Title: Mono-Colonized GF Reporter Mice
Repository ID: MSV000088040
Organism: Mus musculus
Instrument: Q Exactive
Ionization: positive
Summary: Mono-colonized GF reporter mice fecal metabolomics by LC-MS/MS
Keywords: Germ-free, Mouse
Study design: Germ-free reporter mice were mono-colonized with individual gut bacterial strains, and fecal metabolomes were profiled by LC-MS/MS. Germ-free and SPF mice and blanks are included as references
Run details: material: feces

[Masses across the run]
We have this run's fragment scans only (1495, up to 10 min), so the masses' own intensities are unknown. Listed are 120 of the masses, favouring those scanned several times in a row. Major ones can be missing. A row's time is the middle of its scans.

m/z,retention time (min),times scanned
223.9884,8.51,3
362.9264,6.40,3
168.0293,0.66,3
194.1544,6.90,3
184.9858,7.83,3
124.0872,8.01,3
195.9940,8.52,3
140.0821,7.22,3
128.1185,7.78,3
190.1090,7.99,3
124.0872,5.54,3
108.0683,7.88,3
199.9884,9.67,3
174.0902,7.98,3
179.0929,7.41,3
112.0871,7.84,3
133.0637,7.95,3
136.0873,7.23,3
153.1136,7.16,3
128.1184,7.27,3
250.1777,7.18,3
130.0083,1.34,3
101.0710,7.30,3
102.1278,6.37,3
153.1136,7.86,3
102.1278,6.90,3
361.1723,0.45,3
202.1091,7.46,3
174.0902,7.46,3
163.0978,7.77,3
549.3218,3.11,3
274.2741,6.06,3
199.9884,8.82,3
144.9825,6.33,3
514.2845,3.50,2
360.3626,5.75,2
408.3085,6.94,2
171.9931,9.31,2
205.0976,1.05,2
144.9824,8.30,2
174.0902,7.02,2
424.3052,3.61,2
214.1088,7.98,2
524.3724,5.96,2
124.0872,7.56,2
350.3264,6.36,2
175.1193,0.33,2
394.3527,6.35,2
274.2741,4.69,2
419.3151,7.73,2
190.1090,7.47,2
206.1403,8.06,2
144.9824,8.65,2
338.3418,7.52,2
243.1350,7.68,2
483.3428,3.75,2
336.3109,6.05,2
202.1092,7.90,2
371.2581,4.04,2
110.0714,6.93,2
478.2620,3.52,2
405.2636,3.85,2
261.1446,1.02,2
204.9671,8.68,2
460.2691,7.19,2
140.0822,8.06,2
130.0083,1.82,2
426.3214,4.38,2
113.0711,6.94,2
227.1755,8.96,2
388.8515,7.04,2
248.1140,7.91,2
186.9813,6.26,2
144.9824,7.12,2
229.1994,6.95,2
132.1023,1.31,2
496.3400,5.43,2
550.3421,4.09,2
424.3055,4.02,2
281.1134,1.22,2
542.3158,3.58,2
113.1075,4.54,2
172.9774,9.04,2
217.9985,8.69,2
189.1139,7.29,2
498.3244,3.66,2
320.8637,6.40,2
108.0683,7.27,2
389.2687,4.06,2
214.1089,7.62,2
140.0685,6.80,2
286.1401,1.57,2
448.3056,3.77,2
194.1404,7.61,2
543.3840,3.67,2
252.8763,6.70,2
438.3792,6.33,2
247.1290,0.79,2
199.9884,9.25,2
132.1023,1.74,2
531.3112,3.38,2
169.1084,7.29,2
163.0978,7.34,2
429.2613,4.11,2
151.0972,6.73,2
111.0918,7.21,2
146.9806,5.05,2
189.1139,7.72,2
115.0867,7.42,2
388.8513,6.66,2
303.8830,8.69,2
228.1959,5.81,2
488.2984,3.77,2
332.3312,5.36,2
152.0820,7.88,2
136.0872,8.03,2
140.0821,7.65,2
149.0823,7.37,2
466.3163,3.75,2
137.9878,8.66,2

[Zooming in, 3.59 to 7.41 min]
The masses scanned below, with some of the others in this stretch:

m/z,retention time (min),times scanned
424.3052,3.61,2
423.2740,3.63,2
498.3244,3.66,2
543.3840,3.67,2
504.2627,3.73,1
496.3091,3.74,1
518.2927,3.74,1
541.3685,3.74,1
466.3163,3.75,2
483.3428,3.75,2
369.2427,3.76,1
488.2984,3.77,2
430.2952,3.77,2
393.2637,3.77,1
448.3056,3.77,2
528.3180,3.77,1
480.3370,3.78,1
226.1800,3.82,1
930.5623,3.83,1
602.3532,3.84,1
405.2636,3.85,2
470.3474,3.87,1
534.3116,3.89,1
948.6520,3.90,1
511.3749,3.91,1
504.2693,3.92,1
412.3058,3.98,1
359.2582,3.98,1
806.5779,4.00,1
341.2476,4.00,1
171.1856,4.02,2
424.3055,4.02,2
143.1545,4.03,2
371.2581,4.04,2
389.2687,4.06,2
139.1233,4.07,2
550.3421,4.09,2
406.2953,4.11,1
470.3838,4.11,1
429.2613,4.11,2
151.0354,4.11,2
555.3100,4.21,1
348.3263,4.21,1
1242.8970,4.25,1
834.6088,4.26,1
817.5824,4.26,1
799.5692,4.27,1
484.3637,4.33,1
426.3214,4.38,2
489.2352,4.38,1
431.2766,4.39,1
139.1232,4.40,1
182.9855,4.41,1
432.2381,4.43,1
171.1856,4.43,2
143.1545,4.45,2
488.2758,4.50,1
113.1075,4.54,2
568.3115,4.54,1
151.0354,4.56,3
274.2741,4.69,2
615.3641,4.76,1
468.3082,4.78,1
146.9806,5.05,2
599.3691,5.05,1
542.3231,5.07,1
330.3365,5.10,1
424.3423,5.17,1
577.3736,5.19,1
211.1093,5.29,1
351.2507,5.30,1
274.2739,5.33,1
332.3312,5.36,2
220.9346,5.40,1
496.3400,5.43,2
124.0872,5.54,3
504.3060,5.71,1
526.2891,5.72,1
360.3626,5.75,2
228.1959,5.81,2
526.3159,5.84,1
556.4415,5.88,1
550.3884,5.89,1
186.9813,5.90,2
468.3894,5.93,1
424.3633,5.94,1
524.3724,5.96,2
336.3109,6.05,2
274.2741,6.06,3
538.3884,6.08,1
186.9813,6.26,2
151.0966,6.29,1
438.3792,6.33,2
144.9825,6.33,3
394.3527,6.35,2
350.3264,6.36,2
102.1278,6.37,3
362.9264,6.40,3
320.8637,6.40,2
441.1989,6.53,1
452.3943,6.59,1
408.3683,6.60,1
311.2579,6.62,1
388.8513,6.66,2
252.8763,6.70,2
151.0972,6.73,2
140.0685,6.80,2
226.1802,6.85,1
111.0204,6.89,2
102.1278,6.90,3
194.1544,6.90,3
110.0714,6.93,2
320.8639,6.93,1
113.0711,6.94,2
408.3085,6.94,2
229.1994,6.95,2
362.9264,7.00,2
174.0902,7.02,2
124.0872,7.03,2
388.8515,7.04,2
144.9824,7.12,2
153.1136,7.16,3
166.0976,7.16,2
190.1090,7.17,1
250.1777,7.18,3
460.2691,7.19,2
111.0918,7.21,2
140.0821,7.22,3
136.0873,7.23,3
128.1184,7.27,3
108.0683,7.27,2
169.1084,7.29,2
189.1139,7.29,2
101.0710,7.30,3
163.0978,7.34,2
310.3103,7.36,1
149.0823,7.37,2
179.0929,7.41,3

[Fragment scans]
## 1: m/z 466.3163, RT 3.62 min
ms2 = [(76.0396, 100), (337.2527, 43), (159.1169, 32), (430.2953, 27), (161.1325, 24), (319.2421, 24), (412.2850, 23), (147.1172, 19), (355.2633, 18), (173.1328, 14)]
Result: Tentatively glycohyocholic acid, CC(CCC(=O)NCC(=O)O)C1CCC2C3C(O)C(O)C4CC(O)CCC4(C)C3CCC12C (C26H43NO6, [M+H]+).
Peak assignments:
  76.0396 C2H6NO2+
  147.1172 C11H15+
  159.1169 C12H15+
  161.1325 C12H17+
  173.1328 C13H17+
  319.2421 C24H31+
  337.2527 C24H33O+
  355.2633 C24H35O2+
  412.2850 C26H38NO3+
  430.2953 C26H40NO4+
Possible structures for C26H43NO6 [M+H]+ (probability):
  glycohyocholic acid, CC(CCC(=O)NCC(=O)O)C1CCC2C3C(O)C(O)C4CC(O)CCC4(C)C3CCC12C, p=67%
  not listed, p=33%

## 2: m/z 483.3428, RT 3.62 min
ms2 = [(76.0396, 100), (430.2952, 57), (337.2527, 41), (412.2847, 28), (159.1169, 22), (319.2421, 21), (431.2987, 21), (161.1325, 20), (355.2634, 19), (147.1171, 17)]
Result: Appears at about the same time as scan 1, and together they fit one molecule, C26H43NO6, as [M+H]+ there and [M+NH4]+ here. [M+NH4]+ of C26H43NO6; probably glycohyocholic acid, CC(CCC(=O)NCC(=O)O)C1CCC2C3C(O)C(O)C4CC(O)CCC4(C)C3CCC12C or a near isomer. Likely class: Steroids and steroid derivatives.
Peak assignments:
  76.0396 C2H6NO2+
  147.1171 C11H15+
  159.1169 C12H15+
  161.1325 C12H17+
  319.2421 C24H31+
  337.2527 C24H33O+
  355.2634 C24H35O2+
  412.2847 C26H38NO3+
  430.2952 C26H40NO4+
Possible structures for C26H43NO6 [M+NH4]+ (probability):
  glycohyocholic acid, CC(CCC(=O)NCC(=O)O)C1CCC2C3C(O)C(O)C4CC(O)CCC4(C)C3CCC12C, p=42%
  CC(CCC(=O)NCC(=O)O)C1CCC2C3(O)CCC4CC(O)CCC4(C)C3CC(O)C12C, p=6%
  CC(CCC(=O)NCC(=O)O)C1CCC2C3CC(O)C4(O)CC(O)CCC4(C)C3CCC12C, p=5%
  not listed, p=47%

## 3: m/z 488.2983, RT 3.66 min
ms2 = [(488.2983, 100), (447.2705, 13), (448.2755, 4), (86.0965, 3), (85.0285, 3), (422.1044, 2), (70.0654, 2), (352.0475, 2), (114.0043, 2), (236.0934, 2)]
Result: Appears at about the same time as scan 2, and together they fit one molecule, C26H43NO6, as [M+NH4]+ there and [M+Na]+ here. That would make the ion C26H43NNaO6+.

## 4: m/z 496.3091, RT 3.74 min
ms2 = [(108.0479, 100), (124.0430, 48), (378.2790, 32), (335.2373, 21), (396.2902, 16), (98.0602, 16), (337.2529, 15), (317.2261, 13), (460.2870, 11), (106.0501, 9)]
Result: Tentatively CC(CCC(=O)NCCS(C)=O)C1CCC2C3C(=O)CC4CC(O)CCC4(C)C3CC(O)C12C (C27H45NO5S, [M+H]+). Likely class: Steroids and steroid derivatives.
Peak assignments:
  98.0602 C5H8NO+
  106.0501 C3H8NO3+
  108.0479 C3H10NOS+
  124.0430 C3H10NO2S+
  317.2261 C24H29+
  335.2373 C24H31O+
  337.2529 C24H33O+
  378.2790 C26H36NO+
  396.2902 C26H38NO2+
  460.2870 C27H42NO3S+
Possible structures for C27H45NO5S [M+H]+ (probability):
  CC(CCC(=O)NCCS(C)=O)C1CCC2C3C(=O)CC4CC(O)CCC4(C)C3CC(O)C12C, p=62%
  not listed, p=38%

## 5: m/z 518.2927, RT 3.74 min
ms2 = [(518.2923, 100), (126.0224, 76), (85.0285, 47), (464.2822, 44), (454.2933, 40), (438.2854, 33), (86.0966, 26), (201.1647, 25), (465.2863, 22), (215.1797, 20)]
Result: Comes out with scan 4, and the two masses fit one molecule, C27H45NO5S, as [M+H]+ there and [M+Na]+ here. Tentatively CC(CCC(=O)NCCS(C)=O)C1CCC2C3C(=O)CC4CC(O)CCC4(C)C3CC(O)C12C (C27H45NO5S, [M+Na]+). Likely class: Steroids and steroid derivatives. Another ion of the same compound would help confirm this.
Peak assignments:
  85.0285 C4H5O2+
  86.0966 C5H12N+
  126.0224 C2H8NO3S+
  201.1647 C15H21+
  215.1797 C16H23+
  454.2933 C26H41NNaO4+
  518.2923 C27H45NNaO5S+ (precursor)

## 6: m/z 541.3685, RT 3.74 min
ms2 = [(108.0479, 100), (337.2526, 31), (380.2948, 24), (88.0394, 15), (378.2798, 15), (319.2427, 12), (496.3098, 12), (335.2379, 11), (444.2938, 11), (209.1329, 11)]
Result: Tentative formulas, best first: C29H53N2O5S+, score 0.13. Neutral losses: C2H7N to 496.3098. Small ions: 88.0394 C3H6NO2+.

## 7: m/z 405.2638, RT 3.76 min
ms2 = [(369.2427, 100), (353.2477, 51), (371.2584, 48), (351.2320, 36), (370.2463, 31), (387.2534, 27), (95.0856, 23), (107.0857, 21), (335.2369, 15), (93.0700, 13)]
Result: Composition C24H37O5+; not identified further.
Peak assignments:
  93.0700 C7H9+
  95.0856 C7H11+
  107.0857 C8H11+
  351.2320 C24H31O2+
  369.2427 C24H33O3+
  387.2534 C24H35O4+

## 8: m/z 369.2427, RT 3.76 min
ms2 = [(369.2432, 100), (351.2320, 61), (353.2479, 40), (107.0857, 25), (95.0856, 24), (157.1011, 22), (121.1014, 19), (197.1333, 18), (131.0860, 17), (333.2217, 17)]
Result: Composition C24H33O3+; not identified further. May be an in-source fragment.
Peak assignments:
  95.0856 C7H11+
  107.0857 C8H11+
  121.1014 C9H13+
  131.0860 C10H11+
  157.1011 C12H13+
  197.1333 C15H17+
  333.2217 C24H29O+
  351.2320 C24H31O2+
  369.2432 C24H33O3+ (precursor)

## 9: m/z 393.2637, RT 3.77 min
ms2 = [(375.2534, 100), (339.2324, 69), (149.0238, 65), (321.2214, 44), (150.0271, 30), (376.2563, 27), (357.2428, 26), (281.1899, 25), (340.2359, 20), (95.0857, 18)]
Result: Composition C23H37O5+; not identified further.
Peak assignments:
  95.0857 C7H11+
  149.0238 C8H5O3+
  281.1899 C20H25O+
  321.2214 C23H29O+
  339.2324 C23H31O2+
  357.2428 C23H33O3+
  375.2534 C23H35O4+

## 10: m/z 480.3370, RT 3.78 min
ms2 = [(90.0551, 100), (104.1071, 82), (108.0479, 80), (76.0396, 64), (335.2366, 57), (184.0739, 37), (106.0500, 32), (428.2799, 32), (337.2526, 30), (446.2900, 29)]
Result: Small ions: 106.0500 C3H8NO3+, 104.1071 C5H14NO+, 90.0551 C3H8NO2+, 76.0396 C2H6NO2+. Often a marker: 104.1071 (choline); isomers are possible.

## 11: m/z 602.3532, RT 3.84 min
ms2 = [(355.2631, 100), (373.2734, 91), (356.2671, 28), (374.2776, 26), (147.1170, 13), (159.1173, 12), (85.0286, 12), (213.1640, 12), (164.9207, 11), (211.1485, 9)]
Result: C30H52NO11+; most likely C30H48O11 as [M+NH4]+. No structure assigned.

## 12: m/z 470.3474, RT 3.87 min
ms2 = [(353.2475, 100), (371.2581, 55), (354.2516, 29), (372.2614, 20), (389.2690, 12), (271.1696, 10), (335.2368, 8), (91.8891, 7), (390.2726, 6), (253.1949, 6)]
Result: Ion formula probably C26H48NO6+.
Peak assignments:
  253.1949 C19H25+
  353.2475 C24H33O2+
  371.2581 C24H35O3+
  389.2690 C24H37O4+

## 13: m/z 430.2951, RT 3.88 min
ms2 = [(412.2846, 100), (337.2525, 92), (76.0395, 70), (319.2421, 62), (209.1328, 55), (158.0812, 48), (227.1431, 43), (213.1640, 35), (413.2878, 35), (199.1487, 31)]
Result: This mass peaks at the same time as that of scan 2, and together they fit one molecule, C26H43NO6, as [M+NH4]+ there and [M+H-2H2O]+ here. The ion is then C26H40NO4+.
Peak assignments:
  76.0395 C2H6NO2+
  158.0812 C7H12NO3+
  199.1487 C15H19+
  209.1328 C16H17+
  213.1640 C16H21+
  227.1431 C16H19O+
  319.2421 C24H31+
  337.2525 C24H33O+
  412.2846 C26H38NO3+

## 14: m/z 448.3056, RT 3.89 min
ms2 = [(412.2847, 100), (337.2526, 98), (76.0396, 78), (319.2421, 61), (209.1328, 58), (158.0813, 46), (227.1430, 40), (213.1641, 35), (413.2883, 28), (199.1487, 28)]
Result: This mass peaks at the same time as that of scan 2, and together they fit one molecule, C26H43NO6, as [M+NH4]+ there and [M+H-H2O]+ here. The ion is then C26H42NO5+.
Peak assignments:
  76.0396 C2H6NO2+
  158.0813 C7H12NO3+
  199.1487 C15H19+
  209.1328 C16H17+
  213.1641 C16H21+
  227.1430 C16H19O+
  319.2421 C24H31+
  337.2526 C24H33O+
  412.2847 C26H38NO3+

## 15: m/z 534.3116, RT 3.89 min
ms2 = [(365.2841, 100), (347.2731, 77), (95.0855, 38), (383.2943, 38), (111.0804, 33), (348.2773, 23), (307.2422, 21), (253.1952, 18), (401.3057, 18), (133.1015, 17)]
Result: Ion formula probably C26H48NO8S+. Another ion of the same compound would help confirm this.

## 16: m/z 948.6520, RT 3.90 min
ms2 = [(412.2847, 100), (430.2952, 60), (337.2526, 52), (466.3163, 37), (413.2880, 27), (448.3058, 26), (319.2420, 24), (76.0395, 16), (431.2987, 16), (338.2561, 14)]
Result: Tentatively glycocholic acid, CC(CCC(=O)NCC(=O)O)C1CCC2C3C(O)CC4CC(O)CCC4(C)C3CC(O)C12C (C26H43NO6, [2M+NH4]+). Likely class: Steroids and steroid derivatives. Another ion of the same compound would help confirm this.
Peak assignments:
  76.0395 C2H6NO2+
  319.2420 C24H31+
  337.2526 C24H33O+
  412.2847 C26H38NO3+
  430.2952 C26H40NO4+
  448.3058 C26H42NO5+
  466.3163 C26H44NO6+

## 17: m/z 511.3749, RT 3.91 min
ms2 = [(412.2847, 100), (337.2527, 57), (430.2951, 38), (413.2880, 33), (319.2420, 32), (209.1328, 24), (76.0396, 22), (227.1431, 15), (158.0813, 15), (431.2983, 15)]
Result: C28H51N2O6+; most likely C28H47NO6 as [M+NH4]+. No structure assigned. A better scan would help confirm this.
Peak assignments:
  76.0396 C2H6NO2+
  158.0813 C7H12NO3+
  209.1328 C16H17+
  227.1431 C16H19O+
  412.2847 C26H38NO3+
  430.2951 C26H40NO4+
Possible structures for C28H47NO6 [M+NH4]+ (probability):
  CCOC(=O)CNC(=O)CCC(C)C1CCC2C3C(O)CC4CC(O)CCC4(C)C3CC(O)C12C, p=29%
  not listed, p=71%

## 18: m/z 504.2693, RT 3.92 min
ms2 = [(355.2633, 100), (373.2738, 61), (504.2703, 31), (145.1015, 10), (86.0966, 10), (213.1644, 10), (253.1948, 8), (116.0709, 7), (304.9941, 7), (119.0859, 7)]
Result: Tentative formulas, best first: C22H44NNaO8P+, score 0.18. Small ions: 145.1015 C11H13+, 119.0859 C9H11+, 116.0709 C5H10NO2+, 86.0966 C5H12N+.

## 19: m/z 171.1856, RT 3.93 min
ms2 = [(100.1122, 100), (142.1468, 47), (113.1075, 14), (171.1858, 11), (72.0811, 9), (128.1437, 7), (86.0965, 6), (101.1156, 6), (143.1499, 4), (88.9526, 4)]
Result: C10H23N2+; most likely C10H22N2 as [M+H]+. No structure assigned.
Peak assignments:
  72.0811 C4H10N+
  86.0965 C5H12N+
  100.1122 C6H14N+
  113.1075 C6H13N2+
  128.1437 C8H18N+
  171.1858 C10H23N2+ (precursor)
Possible structures for C10H22N2 [M+H]+ (probability):
  N,N,N',N'-tetraethylethene-1,2-diamine, CCN(C=CN(CC)CC)CC, p=17%
  not listed, p=83%

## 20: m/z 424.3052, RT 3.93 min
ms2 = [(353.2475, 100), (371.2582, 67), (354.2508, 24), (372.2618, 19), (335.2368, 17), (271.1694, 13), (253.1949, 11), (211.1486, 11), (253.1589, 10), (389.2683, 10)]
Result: [M+NH4]+ of C24H38O5; probably 3-Dehydrocholic acid, CC(CCC(=O)O)C1CCC2C3C(O)CC4CC(=O)CCC4(C)C3CC(O)C12C or a near isomer.
Peak assignments:
  211.1486 C16H19+
  335.2368 C24H31O+
  353.2475 C24H33O2+
  371.2582 C24H35O3+
  389.2683 C24H37O4+
Possible structures for C24H38O5 [M+NH4]+ (probability):
  3-Dehydrocholic acid, CC(CCC(=O)O)C1CCC2C3C(O)CC4CC(=O)CCC4(C)C3CC(O)C12C, p=38%
  not listed, p=62%

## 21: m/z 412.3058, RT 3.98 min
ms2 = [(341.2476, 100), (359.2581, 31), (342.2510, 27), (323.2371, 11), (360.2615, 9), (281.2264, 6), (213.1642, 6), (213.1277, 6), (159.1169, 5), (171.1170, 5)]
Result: Tentatively Norcholic acid, CC(CC(=O)O)C1CCC2C3C(O)CC4CC(O)CCC4(C)C3CC(O)C12C (C23H38O5, [M+NH4]+). Likely class: Steroids and steroid derivatives.
Peak assignments:
  159.1169 C12H15+
  171.1170 C13H15+
  213.1277 C15H17O+
  213.1642 C16H21+
  281.2264 C21H29+
  323.2371 C23H31O+
  341.2476 C23H33O2+
  359.2581 C23H35O3+
Possible structures for C23H38O5 [M+NH4]+ (probability):
  Norcholic acid, CC(CC(=O)O)C1CCC2C3C(O)CC4CC(O)CCC4(C)C3CC(O)C12C, p=53%
  CC(CCC(=O)O)C1CCC2C1C(O)CC1C2C(O)CC2CC(O)CCC21C, p=8%
  CC(CCC(=O)O)C1CCC2C3C(O)CC4CC(O)CCC4C3CC(O)C12C, p=5%
  Noravicholic acid, CC(CC(=O)O)C1C(O)CC2C3C(O)CC4CC(O)CCC4(C)C3CCC21C, p=4%
  CC(CCC(=O)O)C1C(O)CC2C1CCC1C2C(O)CC2CC(O)CCC21C, p=4%
  not listed, p=26%

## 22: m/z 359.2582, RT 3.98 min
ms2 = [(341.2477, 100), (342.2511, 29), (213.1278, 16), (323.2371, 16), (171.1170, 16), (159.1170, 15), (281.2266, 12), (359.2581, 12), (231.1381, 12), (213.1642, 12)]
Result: Elutes with scan 21, and together they fit one molecule, C23H38O5, as [M+NH4]+ there and [M+H-2H2O]+ here. So this ion is probably C23H35O3+.
Peak assignments:
  159.1170 C12H15+
  171.1170 C13H15+
  213.1278 C15H17O+
  213.1642 C16H21+
  231.1381 C15H19O2+
  281.2266 C21H29+
  323.2371 C23H31O+
  341.2477 C23H33O2+
  359.2581 C23H35O3+ (precursor)

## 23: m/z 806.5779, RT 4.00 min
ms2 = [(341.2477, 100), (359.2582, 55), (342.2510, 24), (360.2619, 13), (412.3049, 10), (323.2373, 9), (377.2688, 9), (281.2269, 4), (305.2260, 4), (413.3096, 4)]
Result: Appears at about the same time as scan 21, and together they fit one molecule, C23H38O5, as [M+NH4]+ there and [2M+NH4]+ here. [2M+NH4]+ of C23H38O5; probably Norcholic acid, CC(CC(=O)O)C1CCC2C3C(O)CC4CC(O)CCC4(C)C3CC(O)C12C or a near isomer. Another ion of the same compound would help confirm this.
Peak assignments:
  323.2373 C23H31O+
  341.2477 C23H33O2+
  359.2582 C23H35O3+
  377.2688 C23H37O4+
  412.3049 C23H42NO5+

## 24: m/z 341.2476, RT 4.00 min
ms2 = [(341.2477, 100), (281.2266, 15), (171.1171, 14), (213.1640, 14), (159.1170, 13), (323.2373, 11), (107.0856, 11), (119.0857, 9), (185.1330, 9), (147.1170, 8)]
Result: Composition C23H33O2+; not identified further.
Peak assignments:
  107.0856 C8H11+
  119.0857 C9H11+
  147.1170 C11H15+
  159.1170 C12H15+
  171.1171 C13H15+
  185.1330 C14H17+
  213.1640 C16H21+
  281.2266 C21H29+
  323.2373 C23H31O+
  341.2477 C23H33O2+ (precursor)

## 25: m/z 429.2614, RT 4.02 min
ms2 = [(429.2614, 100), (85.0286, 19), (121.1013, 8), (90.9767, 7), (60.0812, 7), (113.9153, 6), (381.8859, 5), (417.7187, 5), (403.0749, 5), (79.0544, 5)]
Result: Composition C24H38NaO5+; not identified further. Another ion of the same compound would help confirm this.

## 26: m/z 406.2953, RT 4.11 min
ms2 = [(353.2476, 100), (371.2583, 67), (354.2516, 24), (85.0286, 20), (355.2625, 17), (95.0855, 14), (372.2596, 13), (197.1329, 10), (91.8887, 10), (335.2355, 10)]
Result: Ion formula probably C24H40NO4+.
Peak assignments:
  85.0286 C4H5O2+
  95.0855 C7H11+
  197.1329 C15H17+
  353.2476 C24H33O2+
  371.2583 C24H35O3+
Possible structures for C24H36O4 [M+NH4]+ (probability):
  3alpha,12alpha-Dihydroxy-5beta-chola-7,14-dien-24-oic Acid, CC(CCC(=O)O)C1CC=C2C3=CCC4CC(O)CCC4(C)C3CC(O)C21C, p=43%
  not listed, p=57%

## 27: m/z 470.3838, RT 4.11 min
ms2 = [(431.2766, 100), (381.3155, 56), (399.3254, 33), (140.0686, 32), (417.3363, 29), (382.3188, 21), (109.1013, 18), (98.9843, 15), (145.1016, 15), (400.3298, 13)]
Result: Composition C27H52NO5+; not identified further. A better scan would help confirm this. Much of the strong signal is not assigned to this ion.

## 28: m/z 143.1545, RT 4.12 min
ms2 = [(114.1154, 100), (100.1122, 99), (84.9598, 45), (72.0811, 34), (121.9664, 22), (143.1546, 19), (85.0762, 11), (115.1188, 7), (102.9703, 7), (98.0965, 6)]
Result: C8H19N2+; most likely C8H18N2 as [M+H]+. No structure assigned.
Peak assignments:
  72.0811 C4H10N+
  85.0762 C4H9N2+
  98.0965 C6H12N+
  100.1122 C6H14N+
  143.1546 C8H19N2+ (precursor)

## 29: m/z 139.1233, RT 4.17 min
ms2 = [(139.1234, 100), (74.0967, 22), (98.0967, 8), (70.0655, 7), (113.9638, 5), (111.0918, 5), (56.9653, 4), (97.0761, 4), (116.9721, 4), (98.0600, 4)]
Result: Ion formula probably C8H15N2+. This spectrum alone may not be enough to confirm it.
Peak assignments:
  70.0655 C4H8N+
  74.0967 C4H12N+
  97.0761 C5H9N2+
  98.0967 C6H12N+
  111.0918 C6H11N2+
  139.1234 C8H15N2+ (precursor)

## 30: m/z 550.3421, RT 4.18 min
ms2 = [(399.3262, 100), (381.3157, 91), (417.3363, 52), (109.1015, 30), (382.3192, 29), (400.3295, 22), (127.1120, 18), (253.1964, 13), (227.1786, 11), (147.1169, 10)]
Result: Ion formula probably C27H52NO8S+.

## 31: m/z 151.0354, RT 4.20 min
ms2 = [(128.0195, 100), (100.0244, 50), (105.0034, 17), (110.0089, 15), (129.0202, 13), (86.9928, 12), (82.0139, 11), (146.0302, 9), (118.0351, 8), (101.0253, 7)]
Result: Likely magnesium adduct ion: MgC5H7N2O2+.

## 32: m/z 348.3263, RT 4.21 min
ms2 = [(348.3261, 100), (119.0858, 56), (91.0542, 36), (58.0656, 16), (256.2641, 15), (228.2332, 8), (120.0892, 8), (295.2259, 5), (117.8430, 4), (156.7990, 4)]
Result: Composition C23H42NO+; not identified further. Likely class: Benzene and substituted derivatives.
Peak assignments:
  58.0656 C3H8N+
  91.0542 C7H7+
  119.0858 C9H11+
  228.2332 C14H30NO+
  256.2641 C16H34NO+
  348.3261 C23H42NO+ (precursor)

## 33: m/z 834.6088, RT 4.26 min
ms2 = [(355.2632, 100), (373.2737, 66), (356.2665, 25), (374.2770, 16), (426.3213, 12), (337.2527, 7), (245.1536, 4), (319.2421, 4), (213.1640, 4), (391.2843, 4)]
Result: Composition C48H84NO10+; not identified further.
Peak assignments:
  213.1640 C16H21+
  245.1536 C16H21O2+
  319.2421 C24H31+
  337.2527 C24H33O+
  355.2632 C24H35O2+
  373.2737 C24H37O3+
  426.3213 C24H44NO5+

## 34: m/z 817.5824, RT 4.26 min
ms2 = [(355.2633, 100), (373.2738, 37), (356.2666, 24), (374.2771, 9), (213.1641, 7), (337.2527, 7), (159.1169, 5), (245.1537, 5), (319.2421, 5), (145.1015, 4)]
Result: Composition C48H81O10+; not identified further. Likely class: Steroids and steroid derivatives.
Peak assignments:
  145.1015 C11H13+
  159.1169 C12H15+
  213.1641 C16H21+
  245.1537 C16H21O2+
  319.2421 C24H31+
  337.2527 C24H33O+
  355.2633 C24H35O2+
  373.2738 C24H37O3+

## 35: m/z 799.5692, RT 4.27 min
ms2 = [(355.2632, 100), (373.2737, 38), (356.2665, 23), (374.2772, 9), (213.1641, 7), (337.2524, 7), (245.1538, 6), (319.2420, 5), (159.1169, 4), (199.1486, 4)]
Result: Ion formula probably C48H79O9+. Another ion of the same compound would help confirm this.
Peak assignments:
  159.1169 C12H15+
  213.1641 C16H21+
  245.1538 C16H21O2+
  319.2420 C24H31+
  337.2524 C24H33O+
  355.2632 C24H35O2+
  373.2737 C24H37O3+

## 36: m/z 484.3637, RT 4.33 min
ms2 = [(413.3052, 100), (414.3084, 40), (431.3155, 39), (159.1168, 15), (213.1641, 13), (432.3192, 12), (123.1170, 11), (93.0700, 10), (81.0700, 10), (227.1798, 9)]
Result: C27H50NO6+; most likely C27H46O6 as [M+NH4]+. No structure assigned.
Peak assignments:
  81.0700 C6H9+
  93.0700 C7H9+
  123.1170 C9H15+
  159.1168 C12H15+
  213.1641 C16H21+
  227.1798 C17H23+
  413.3052 C27H41O3+
  431.3155 C27H43O4+
Possible structures for C27H46O6 [M+NH4]+ (probability):
  CC(CCC(O)C(C)C(=O)O)C1CCC2C3C(O)CC4CC(O)CCC4(C)C3CC(O)C12C, p=13%
  CC(CCCC(C)(O)C(=O)O)C1CCC2C3C(O)CC4CC(O)CCC4(C)C3CC(O)C12C, p=11%
  CC(CCC(O)C(C)C(=O)O)C1C(O)CC2C3C(O)CC4CC(O)CCC4(C)C3CCC21C, p=3%
  not listed, p=73%

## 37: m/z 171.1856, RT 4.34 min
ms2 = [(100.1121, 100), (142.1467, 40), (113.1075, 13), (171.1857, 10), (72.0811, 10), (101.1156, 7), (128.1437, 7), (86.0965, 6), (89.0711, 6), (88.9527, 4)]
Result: C10H23N2+; most likely C10H22N2 as [M+H]+. No structure assigned.
Peak assignments:
  72.0811 C4H10N+
  86.0965 C5H12N+
  100.1121 C6H14N+
  113.1075 C6H13N2+
  128.1437 C8H18N+
  171.1857 C10H23N2+ (precursor)
Possible structures for C10H22N2 [M+H]+ (probability):
  N,N,N',N'-tetraethylethene-1,2-diamine, CCN(C=CN(CC)CC)CC, p=17%
  not listed, p=83%

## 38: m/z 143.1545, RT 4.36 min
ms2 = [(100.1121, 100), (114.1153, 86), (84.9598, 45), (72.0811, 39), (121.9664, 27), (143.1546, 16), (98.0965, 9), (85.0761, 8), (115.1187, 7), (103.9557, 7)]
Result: C8H19N2+; most likely C8H18N2 as [M+H]+. No structure assigned.
Peak assignments:
  72.0811 C4H10N+
  85.0761 C4H9N2+
  98.0965 C6H12N+
  100.1121 C6H14N+
  143.1546 C8H19N2+ (precursor)

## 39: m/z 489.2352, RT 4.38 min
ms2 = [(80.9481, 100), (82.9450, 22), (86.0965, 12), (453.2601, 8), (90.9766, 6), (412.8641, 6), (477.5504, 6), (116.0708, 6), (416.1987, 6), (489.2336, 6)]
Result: Small ions: 116.0708 C5H10NO2+, 86.0965 C5H12N+.

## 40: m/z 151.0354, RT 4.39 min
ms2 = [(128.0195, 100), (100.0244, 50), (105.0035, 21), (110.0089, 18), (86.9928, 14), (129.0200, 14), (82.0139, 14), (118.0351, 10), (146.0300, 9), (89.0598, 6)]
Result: Likely magnesium adduct ion: MgC5H7N2O2+.

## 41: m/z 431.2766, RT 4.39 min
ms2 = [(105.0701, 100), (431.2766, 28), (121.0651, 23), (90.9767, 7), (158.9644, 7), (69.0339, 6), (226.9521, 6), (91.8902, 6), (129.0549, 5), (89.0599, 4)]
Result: cholic acid, CC(CCC(=O)O)C1CCC2C3C(O)CC4CC(O)CCC4(C)C3CC(O)C12C or a close isomer (C24H40O5, [M+Na]+). Another ion of the same compound would help confirm this.
Peak assignments:
  69.0339 C4H5O+
  105.0701 C8H9+
  121.0651 C8H9O+
  129.0549 C6H9O3+
  431.2766 C24H40NaO5+ (precursor)

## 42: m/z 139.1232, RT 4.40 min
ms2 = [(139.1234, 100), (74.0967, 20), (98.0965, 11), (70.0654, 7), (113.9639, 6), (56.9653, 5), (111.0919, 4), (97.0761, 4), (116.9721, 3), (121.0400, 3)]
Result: Ion formula probably C8H15N2+. This spectrum alone may not be enough to confirm it.
Peak assignments:
  70.0654 C4H8N+
  74.0967 C4H12N+
  97.0761 C5H9N2+
  98.0965 C6H12N+
  111.0919 C6H11N2+
  139.1234 C8H15N2+ (precursor)

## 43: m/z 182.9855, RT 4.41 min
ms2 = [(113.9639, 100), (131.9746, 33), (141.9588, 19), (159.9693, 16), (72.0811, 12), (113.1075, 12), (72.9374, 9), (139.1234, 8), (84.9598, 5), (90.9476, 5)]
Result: Reads as inorganic or metal-containing ion.

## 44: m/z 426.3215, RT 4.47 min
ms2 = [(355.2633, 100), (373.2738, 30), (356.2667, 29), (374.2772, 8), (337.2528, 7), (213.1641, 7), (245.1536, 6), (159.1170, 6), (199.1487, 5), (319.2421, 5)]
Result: Elutes with scan 41, and the two masses fit one molecule, C24H40O5, as [M+Na]+ there and [M+NH4]+ here. Level 2: cholic acid | C24H40O5 | [M+NH4]+ | CC(CCC(=O)O)C1CCC2C3C(O)CC4CC(O)CCC4(C)C3CC(O)C12C.
Peak assignments:
  159.1170 C12H15+
  199.1487 C15H19+
  213.1641 C16H21+
  337.2528 C24H33O+
  355.2633 C24H35O2+
  373.2738 C24H37O3+

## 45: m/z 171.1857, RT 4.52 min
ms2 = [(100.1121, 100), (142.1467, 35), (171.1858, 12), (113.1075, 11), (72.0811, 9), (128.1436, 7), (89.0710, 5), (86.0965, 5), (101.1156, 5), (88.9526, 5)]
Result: C10H23N2+; most likely C10H22N2 as [M+H]+. No structure assigned.
Peak assignments:
  72.0811 C4H10N+
  86.0965 C5H12N+
  100.1121 C6H14N+
  113.1075 C6H13N2+
  128.1436 C8H18N+
  171.1858 C10H23N2+ (precursor)
Possible structures for C10H22N2 [M+H]+ (probability):
  N,N,N',N'-tetraethylethene-1,2-diamine, CCN(C=CN(CC)CC)CC, p=17%
  not listed, p=83%

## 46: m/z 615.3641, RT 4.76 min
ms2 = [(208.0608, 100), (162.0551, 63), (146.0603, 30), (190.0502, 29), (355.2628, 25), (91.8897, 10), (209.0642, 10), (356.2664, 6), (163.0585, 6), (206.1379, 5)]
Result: Ion formula probably C34H51N2O8+.
Peak assignments:
  146.0603 C9H8NO+
  162.0551 C9H8NO2+
  190.0502 C10H8NO3+
  208.0608 C10H10NO4+
  355.2628 C24H35O2+

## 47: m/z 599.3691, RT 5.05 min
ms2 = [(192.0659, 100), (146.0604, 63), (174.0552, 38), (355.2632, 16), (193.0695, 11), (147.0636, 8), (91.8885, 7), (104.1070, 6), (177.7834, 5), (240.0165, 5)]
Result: C34H51N2O7+; most likely C34H47NO7 as [M+NH4]+. No structure assigned. Likely class: Steroids and steroid derivatives.
Peak assignments:
  104.1070 C5H14NO+
  146.0604 C9H8NO+
  174.0552 C10H8NO2+
  192.0659 C10H10NO3+
  355.2632 C24H35O2+
Possible structures for C34H47NO7 [M+NH4]+ (probability):
  CC(CCC(=O)O)C1CCC2C3C(O)CC4CC(OC(=O)CC5C(=O)Nc6ccccc65)CCC4(C)C3CC(O)C12C (in silico), p=15%
  not listed, p=85%

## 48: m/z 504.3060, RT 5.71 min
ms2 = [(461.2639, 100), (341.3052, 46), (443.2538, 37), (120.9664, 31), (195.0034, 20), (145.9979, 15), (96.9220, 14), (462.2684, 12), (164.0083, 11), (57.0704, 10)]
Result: Probably LPE 18:0, C23H48NO7P, as [M+Na]+. A better scan would help confirm this.
Peak assignments:
  57.0704 C4H9+
  145.9979 C2H6NNaO3P+
  164.0083 C2H8NNaO4P+
  195.0034 C3H9NaO6P+
  341.3052 C21H41O3+
  443.2538 C21H41NaO6P+
  461.2639 C21H43NaO7P+

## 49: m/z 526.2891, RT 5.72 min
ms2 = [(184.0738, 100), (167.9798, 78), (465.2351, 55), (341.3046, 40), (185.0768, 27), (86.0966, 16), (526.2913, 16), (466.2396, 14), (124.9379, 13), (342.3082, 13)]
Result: Comes out with scan 48, and together they fit one molecule, C23H48NO7P, as [M+Na]+ there and [M+2Na-H]+ here. From this scan alone: Small ions: 86.0966 C5H12N+.

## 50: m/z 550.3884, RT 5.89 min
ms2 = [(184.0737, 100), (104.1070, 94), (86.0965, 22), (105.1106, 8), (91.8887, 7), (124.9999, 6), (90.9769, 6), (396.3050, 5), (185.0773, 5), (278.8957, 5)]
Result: Fragments are those of a lysophosphatidylcholine. Mass fits LPC 20:1, C28H56NO7P, as [M+H]+.
Peak assignments:
  86.0965 C5H12N+
  104.1070 C5H14NO+
  124.9999 C2H6O4P+
  184.0737 C5H15NO4P+

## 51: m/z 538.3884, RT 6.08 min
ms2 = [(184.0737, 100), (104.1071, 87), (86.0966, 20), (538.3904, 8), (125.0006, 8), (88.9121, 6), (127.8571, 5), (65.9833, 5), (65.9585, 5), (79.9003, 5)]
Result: Level 3: LPC 19:0 | C27H56NO7P | [M+H]+.
Peak assignments:
  86.0966 C5H12N+
  104.1071 C5H14NO+
  125.0006 C2H6O4P+
  184.0737 C5H15NO4P+
  538.3904 C27H57NO7P+ (precursor)

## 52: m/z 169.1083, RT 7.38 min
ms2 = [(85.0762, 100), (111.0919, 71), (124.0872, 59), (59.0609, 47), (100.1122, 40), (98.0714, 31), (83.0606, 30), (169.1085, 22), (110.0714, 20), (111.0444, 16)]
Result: Composition C7H13N4O+; not identified further.
Peak assignments:
  59.0609 C2H7N2+
  83.0606 C4H7N2+
  85.0762 C4H9N2+
  98.0714 C4H8N3+
  110.0714 C5H8N3+
  111.0919 C6H11N2+
  124.0872 C6H10N3+
  169.1085 C7H13N4O+ (precursor)

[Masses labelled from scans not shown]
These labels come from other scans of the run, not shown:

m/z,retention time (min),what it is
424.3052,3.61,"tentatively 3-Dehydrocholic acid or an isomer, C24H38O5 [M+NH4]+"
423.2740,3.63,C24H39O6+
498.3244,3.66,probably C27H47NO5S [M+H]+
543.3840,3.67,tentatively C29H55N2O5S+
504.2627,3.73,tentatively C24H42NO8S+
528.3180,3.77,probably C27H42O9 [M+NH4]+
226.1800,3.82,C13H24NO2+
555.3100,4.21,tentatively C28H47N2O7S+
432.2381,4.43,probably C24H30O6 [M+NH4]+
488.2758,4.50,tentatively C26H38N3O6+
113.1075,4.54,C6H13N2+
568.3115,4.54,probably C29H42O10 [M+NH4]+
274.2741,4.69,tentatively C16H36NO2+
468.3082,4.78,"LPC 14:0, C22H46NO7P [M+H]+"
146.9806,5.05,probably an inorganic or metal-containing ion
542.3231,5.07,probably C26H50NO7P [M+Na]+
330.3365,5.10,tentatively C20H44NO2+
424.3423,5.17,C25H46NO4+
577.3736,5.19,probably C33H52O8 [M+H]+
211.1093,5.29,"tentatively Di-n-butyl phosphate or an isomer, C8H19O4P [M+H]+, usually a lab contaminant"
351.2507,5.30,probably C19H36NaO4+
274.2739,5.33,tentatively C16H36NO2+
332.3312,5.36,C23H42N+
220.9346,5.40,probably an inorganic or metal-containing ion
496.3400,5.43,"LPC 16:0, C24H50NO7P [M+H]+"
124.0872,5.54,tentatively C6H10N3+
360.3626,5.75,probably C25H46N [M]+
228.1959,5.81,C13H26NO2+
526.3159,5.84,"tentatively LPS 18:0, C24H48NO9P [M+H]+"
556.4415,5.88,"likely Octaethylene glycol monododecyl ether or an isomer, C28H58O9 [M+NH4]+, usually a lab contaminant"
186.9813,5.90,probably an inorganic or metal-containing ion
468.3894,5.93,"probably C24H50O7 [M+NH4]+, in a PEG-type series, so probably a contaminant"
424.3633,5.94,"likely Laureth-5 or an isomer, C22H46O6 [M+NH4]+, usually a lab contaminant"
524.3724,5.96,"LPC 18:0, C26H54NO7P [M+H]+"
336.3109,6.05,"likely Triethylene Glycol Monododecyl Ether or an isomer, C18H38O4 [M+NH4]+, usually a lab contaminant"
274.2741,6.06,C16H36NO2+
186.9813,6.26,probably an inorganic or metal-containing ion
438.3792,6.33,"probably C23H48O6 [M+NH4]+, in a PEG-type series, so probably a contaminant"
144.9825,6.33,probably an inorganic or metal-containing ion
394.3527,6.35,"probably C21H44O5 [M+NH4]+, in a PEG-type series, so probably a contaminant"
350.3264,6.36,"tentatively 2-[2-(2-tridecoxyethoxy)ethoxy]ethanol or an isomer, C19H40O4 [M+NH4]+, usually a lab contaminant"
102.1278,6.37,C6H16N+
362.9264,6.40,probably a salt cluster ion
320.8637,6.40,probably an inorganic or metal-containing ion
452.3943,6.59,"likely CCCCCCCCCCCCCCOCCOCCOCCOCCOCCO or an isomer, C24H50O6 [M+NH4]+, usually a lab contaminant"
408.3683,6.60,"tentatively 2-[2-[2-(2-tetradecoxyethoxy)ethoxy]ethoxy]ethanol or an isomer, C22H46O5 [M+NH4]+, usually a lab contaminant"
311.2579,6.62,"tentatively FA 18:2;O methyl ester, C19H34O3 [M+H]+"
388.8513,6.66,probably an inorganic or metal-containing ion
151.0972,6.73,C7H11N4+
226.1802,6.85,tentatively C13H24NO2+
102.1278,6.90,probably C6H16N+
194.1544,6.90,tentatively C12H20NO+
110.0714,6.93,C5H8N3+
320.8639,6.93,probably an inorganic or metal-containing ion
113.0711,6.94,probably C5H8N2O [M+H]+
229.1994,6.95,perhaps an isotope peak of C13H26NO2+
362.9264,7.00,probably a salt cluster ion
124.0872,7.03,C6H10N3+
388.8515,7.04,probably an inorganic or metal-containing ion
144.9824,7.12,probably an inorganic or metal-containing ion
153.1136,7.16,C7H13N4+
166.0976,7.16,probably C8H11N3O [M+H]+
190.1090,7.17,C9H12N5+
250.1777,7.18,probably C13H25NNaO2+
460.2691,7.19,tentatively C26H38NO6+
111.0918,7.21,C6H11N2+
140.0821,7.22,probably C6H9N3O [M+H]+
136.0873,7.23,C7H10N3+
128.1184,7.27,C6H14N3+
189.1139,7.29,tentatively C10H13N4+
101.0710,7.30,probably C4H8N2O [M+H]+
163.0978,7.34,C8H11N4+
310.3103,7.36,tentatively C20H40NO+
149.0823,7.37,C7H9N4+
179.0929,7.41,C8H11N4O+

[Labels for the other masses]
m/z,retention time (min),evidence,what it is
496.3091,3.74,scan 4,"tentatively CC(CCC(=O)NCCS(C)=O)C1CCC2C3C(=O)CC4CC(O)CCC4(C)C3CC(O)C12C, C27H45NO5S [M+H]+"
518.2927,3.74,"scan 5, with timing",probably [M+Na]+ of the molecule that gives 496.3091 (C27H45NO5S)
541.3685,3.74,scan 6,unlabelled
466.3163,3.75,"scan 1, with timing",probably [M+H]+ of the molecule that gives 483.3428 (likely glycohyocholic acid or an isomer)
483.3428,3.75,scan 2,"likely glycohyocholic acid or an isomer, C26H43NO6 [M+NH4]+"
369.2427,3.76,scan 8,probably C24H33O3+
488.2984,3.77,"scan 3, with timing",probably [M+Na]+ of the molecule that gives 483.3428 (likely glycohyocholic acid or an isomer)
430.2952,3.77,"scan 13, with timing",probably [M+H-2H2O]+ of the molecule that gives 483.3428 (likely glycohyocholic acid or an isomer)
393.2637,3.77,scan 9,C23H37O5+
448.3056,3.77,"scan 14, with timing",probably [M+H-H2O]+ of the molecule that gives 483.3428 (likely glycohyocholic acid or an isomer)
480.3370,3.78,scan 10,unlabelled
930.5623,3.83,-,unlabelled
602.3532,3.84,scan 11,probably C30H48O11 [M+NH4]+
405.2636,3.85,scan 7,C24H37O5+
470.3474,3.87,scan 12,tentatively C26H48NO6+
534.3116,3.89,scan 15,tentatively C26H48NO8S+
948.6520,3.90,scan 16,"tentatively glycocholic acid, C26H43NO6 [2M+NH4]+"
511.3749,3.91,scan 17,probably C28H47NO6 [M+NH4]+
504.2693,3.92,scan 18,unlabelled
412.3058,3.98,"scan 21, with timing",probably [M+NH4]+ of the molecule that gives 806.5779 (likely Norcholic acid or an isomer)
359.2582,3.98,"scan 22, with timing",probably [M+H-2H2O]+ of the molecule that gives 806.5779 (likely Norcholic acid or an isomer)
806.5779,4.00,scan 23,"likely Norcholic acid or an isomer, C23H38O5 [2M+NH4]+"
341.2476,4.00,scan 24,C23H33O2+
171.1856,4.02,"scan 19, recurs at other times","probably C10H22N2 [M+H]+ (perhaps background, or a peak's tail)"
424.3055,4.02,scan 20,"likely 3-Dehydrocholic acid or an isomer, C24H38O5 [M+NH4]+"
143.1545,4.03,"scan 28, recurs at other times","probably C8H18N2 [M+H]+ (perhaps background, or a peak's tail)"
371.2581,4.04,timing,probably [M+H-2H2O]+ of the molecule that gives 424.3055 (likely 3-Dehydrocholic acid or an isomer)
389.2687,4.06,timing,probably [M+H-H2O]+ of the molecule that gives 424.3055 (likely 3-Dehydrocholic acid or an isomer)
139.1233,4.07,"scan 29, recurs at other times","tentatively C8H15N2+ (perhaps background, or a peak's tail)"
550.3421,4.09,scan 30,tentatively C27H52NO8S+
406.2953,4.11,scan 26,tentatively C24H40NO4+
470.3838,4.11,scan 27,probably C27H52NO5+ (the spectrum may be mixed)
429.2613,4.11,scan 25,probably C24H38NaO5+
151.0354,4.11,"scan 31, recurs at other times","probably a magnesium adduct ion (perhaps background, or a peak's tail)"
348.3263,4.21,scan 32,C23H42NO+
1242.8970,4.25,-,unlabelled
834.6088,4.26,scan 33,C48H84NO10+
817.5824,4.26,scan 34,C48H81O10+
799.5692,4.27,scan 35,tentatively C48H79O9+
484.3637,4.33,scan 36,probably C27H46O6 [M+NH4]+
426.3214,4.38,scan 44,"putatively cholic acid, C24H40O5 [M+NH4]+"
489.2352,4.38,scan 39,unlabelled
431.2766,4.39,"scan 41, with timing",probably [M+Na]+ of the molecule that gives 426.3214 (putatively cholic acid)
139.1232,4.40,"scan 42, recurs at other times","tentatively C8H15N2+ (perhaps background, or a peak's tail)"
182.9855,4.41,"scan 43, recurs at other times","probably an inorganic or metal-containing ion (perhaps background, or a peak's tail)"
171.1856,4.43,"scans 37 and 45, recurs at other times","probably C10H22N2 [M+H]+ (perhaps background, or a peak's tail)"
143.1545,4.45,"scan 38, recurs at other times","probably C8H18N2 [M+H]+ (perhaps background, or a peak's tail)"
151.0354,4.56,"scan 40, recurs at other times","probably a magnesium adduct ion (perhaps background, or a peak's tail)"
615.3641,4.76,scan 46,tentatively C34H51N2O8+
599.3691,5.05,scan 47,probably C34H47NO7 [M+NH4]+
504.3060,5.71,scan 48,"likely LPE 18:0, C23H48NO7P [M+Na]+"
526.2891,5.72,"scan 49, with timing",probably [M+2Na-H]+ of the molecule that gives 504.3060 (likely LPE 18:0)
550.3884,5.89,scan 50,"LPC 20:1, C28H56NO7P [M+H]+"
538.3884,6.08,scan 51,"LPC 19:0, C27H56NO7P [M+H]+"
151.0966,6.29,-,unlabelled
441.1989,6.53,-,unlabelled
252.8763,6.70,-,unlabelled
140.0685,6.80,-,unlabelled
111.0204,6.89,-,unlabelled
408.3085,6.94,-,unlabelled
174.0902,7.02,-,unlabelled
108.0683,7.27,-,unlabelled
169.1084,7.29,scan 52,C7H13N4O+

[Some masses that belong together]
- At 3.74 min, 2 masses probably come from one molecule, tentatively CC(CCC(=O)NCCS(C)=O)C1CCC2C3C(=O)CC4CC(O)CCC4(C)C3CC(O)C12C (C27H45NO5S): 496.3091 [M+H]+ and 518.2927 [M+Na]+.
- At 3.75 min, 5 masses probably come from one molecule, likely glycohyocholic acid or an isomer (C26H43NO6): 483.3428 [M+NH4]+, 466.3163 [M+H]+, 488.2984 [M+Na]+, 448.3056 [M+H-H2O]+ and 430.2952 [M+H-2H2O]+.
- At 4.00 min, 3 masses probably come from one molecule, likely Norcholic acid or an isomer (C23H38O5): 806.5779 [2M+NH4]+, 412.3058 [M+NH4]+ and 359.2582 [M+H-2H2O]+.
- At 4.02 min, 3 masses probably come from one molecule, likely 3-Dehydrocholic acid or an isomer (C24H38O5): 424.3055 [M+NH4]+, 389.2687 [M+H-H2O]+ and 371.2581 [M+H-2H2O]+.
- At 4.38 min, 2 masses probably come from one molecule, putatively cholic acid (C24H40O5): 426.3214 [M+NH4]+ and 431.2766 [M+Na]+.
- At 5.71 min, 2 masses probably come from one molecule, likely LPE 18:0 (C23H48NO7P): 504.3060 [M+Na]+ and 526.2891 [M+2Na-H]+.